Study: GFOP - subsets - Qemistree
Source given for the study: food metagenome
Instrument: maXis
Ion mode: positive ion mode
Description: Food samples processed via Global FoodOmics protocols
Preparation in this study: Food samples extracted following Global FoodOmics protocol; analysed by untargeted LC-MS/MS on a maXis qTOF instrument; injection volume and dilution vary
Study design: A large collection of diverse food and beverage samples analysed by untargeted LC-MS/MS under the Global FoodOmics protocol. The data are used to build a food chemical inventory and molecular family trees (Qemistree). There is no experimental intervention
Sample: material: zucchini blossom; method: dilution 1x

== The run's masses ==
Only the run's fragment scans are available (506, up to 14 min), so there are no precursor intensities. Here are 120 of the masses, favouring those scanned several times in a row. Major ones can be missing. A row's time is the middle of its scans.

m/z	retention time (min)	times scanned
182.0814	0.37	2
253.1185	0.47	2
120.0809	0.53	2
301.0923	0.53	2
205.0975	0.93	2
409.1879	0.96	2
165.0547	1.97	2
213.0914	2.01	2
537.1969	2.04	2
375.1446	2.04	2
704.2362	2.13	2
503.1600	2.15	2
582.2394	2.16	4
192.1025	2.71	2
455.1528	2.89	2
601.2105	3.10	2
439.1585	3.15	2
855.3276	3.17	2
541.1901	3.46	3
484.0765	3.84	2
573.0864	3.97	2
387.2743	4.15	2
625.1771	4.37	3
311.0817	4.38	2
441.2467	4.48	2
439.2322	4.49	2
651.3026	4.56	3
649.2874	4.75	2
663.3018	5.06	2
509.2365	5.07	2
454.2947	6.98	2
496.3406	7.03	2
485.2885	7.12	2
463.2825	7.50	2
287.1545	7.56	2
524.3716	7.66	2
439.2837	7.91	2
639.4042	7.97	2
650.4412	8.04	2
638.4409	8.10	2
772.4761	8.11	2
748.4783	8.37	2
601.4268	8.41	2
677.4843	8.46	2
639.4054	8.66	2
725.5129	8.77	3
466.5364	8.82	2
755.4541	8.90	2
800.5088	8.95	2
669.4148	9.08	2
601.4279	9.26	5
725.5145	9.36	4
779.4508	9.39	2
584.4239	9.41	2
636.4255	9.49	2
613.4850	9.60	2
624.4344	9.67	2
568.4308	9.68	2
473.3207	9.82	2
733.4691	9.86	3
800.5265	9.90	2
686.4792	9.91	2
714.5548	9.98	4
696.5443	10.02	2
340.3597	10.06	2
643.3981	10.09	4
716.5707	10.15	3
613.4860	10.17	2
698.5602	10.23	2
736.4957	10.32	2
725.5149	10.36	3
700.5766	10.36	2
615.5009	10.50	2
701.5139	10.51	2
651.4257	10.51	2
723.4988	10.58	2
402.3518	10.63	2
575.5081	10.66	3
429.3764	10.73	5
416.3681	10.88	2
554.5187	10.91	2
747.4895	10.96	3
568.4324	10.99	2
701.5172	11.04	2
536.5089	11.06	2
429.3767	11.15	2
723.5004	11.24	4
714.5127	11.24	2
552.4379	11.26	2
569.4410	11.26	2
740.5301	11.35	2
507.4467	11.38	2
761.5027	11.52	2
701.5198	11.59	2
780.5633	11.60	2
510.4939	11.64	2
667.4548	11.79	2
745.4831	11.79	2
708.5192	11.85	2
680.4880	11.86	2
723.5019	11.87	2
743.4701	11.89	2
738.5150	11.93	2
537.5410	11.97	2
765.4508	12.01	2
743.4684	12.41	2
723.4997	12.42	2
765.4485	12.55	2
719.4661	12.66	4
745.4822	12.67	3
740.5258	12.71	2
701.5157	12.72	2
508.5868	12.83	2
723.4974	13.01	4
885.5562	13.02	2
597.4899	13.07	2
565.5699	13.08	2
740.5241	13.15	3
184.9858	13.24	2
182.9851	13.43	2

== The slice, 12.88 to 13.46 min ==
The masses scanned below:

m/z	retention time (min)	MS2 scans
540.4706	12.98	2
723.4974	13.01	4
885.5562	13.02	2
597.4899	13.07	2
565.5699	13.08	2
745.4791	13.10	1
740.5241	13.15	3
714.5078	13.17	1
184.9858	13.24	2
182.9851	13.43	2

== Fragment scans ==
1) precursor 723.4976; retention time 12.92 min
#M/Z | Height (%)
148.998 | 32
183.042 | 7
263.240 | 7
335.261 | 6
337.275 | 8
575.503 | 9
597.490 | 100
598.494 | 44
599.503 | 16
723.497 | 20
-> Best ion formula, uncertain: C41H72O8P+. The call may need more than this one scan.
Possible structures for C41H71O8P [M+H]+ (probability):
  CCC=CCC=CCC=CCCCCCCCC(=O)OC(COC(=O)CCCCCCCC=CCC=CCCCCC)COP(=O)(O)OCC: 0.17
  something else: 0.83
Fragment ions:
  723.497 = precursor
  599.503 = C39H67O4+
  597.490 = C39H65O4+
  575.503 = C37H67O4+
  337.275 = C21H37O3+
  183.042 = C5H12O5P+

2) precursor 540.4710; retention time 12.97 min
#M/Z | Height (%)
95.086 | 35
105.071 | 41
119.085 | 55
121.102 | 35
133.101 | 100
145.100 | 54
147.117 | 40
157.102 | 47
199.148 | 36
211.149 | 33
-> Small ions: 157.102 C12H13+, 147.117 C11H15+, 133.101 C10H13+, 119.085 C9H11+, 95.086 C7H11+. No confident formula. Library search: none.

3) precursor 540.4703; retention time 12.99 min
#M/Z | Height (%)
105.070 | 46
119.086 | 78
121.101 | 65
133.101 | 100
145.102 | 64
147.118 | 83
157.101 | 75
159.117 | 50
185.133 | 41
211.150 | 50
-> Small ions: 159.117 C12H15+, 157.101 C12H13+, 147.118 C11H15+, 145.102 C11H13+, 133.101 C10H13+, 121.101 C9H13+, 119.086 C9H11+, 105.070 C8H9+. No confident formula. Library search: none.

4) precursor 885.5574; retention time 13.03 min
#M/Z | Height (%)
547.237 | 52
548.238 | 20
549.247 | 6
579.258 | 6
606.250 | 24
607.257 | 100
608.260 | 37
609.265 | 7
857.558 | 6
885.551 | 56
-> C55H73N4O6+; most likely C55H72N4O6 as [M+H]+. No structure assigned. Likely class: Tetrapyrroles and derivatives.
Fragment ions:
  885.551 = precursor
  857.558 = C54H73N4O5+
  607.257 = C35H35N4O6+
  606.250 = C35H34N4O6+•
  579.258 = C34H35N4O5+
  549.247 = C33H33N4O4+
  547.237 = C33H31N4O4+

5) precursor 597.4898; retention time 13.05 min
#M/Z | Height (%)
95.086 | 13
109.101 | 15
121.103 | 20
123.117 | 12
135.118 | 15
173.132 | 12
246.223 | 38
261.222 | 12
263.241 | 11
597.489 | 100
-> Best ion formula, uncertain: C37H66NaO4+. This ion alone may not settle the call.
Fragment ions:
  597.489 = precursor
  261.222 = C18H29O+
  173.132 = C13H17+
  123.117 = C9H15+
  109.101 = C8H13+
  95.086 = C7H11+

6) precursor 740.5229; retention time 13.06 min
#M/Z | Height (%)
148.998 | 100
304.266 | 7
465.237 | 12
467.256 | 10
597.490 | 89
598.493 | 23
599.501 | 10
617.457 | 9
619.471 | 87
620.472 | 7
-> Best ion formula, uncertain: C41H75NO8P+. Likely class: Glycerophospholipids.
Fragment ions:
  619.471 = C34H68O7P+
  599.501 = C39H67O4+
  597.490 = C39H65O4+
  467.256 = C25H40O6P+

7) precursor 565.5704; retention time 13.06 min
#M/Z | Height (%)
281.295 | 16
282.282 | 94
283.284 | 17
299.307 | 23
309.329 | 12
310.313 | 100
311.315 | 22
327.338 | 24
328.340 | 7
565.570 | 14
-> Ion formula C36H73N2O2+; adduct and structure open. A better scan would help confirm this.

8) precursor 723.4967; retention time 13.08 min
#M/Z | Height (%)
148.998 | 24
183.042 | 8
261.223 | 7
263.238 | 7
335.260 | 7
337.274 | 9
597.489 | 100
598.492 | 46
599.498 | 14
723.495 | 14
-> C41H72O8P+; most likely C41H71O8P as [M+H]+. No structure assigned.
Possible structures for C41H71O8P [M+H]+ (probability):
  CCC=CCC=CCC=CCCCCCCCC(=O)OC(COC(=O)CCCCCCCC=CCC=CCCCCC)COP(=O)(O)OCC: 0.47
  something else: 0.53
Fragment ions:
  723.495 = precursor
  337.274 = C21H37O3+
  263.238 = C18H31O+
  261.223 = C18H29O+
  183.042 = C5H12O5P+

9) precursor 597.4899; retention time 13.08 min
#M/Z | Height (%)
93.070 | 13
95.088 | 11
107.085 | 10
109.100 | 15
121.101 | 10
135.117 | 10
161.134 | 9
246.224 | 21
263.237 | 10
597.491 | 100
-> Small ions: 161.134 C12H17+, 135.117 C10H15+, 121.101 C9H13+, 107.085 C8H11+, 93.070 C7H9+. No confident formula. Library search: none.

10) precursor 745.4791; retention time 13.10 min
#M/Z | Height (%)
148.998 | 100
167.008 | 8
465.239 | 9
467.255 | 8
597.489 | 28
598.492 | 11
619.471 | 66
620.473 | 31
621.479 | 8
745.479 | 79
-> C41H71NaO8P+; most likely C41H71O8P as [M+Na]+. No structure assigned. Likely class: Glycerophospholipids.
Fragment ions:
  745.479 = precursor
  167.008 = C2H9NaO5P+
  148.998 = C2H7NaO4P+

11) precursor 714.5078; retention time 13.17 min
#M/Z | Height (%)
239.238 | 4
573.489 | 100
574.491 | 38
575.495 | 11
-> Level 3: PE 34:3 | C39H72NO8P | [M+H]+. Sum composition; the individual chains are not resolved.
Fragment ions:
  573.489 = C37H65O4+
  239.238 = C16H31O+

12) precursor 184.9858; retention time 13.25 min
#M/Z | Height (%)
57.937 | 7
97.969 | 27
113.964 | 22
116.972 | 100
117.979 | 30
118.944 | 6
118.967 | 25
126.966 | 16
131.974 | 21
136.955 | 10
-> Likely inorganic or metal-containing ion.

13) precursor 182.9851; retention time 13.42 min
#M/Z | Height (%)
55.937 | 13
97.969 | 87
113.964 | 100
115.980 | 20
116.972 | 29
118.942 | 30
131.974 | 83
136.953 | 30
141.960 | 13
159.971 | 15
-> Likely inorganic or metal-containing ion.

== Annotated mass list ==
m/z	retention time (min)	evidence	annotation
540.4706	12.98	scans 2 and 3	unknown
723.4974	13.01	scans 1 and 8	probably C41H71O8P [M+H]+
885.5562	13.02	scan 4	probably C55H72N4O6 [M+H]+
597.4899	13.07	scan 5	tentatively C37H66NaO4+
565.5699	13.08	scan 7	probably C36H73N2O2+
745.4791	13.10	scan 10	probably C41H71O8P [M+Na]+
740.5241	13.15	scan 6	tentatively C41H75NO8P+
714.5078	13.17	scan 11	PE 34:3, C39H72NO8P [M+H]+
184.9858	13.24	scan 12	probably an inorganic or metal-containing ion
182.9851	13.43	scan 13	probably an inorganic or metal-containing ion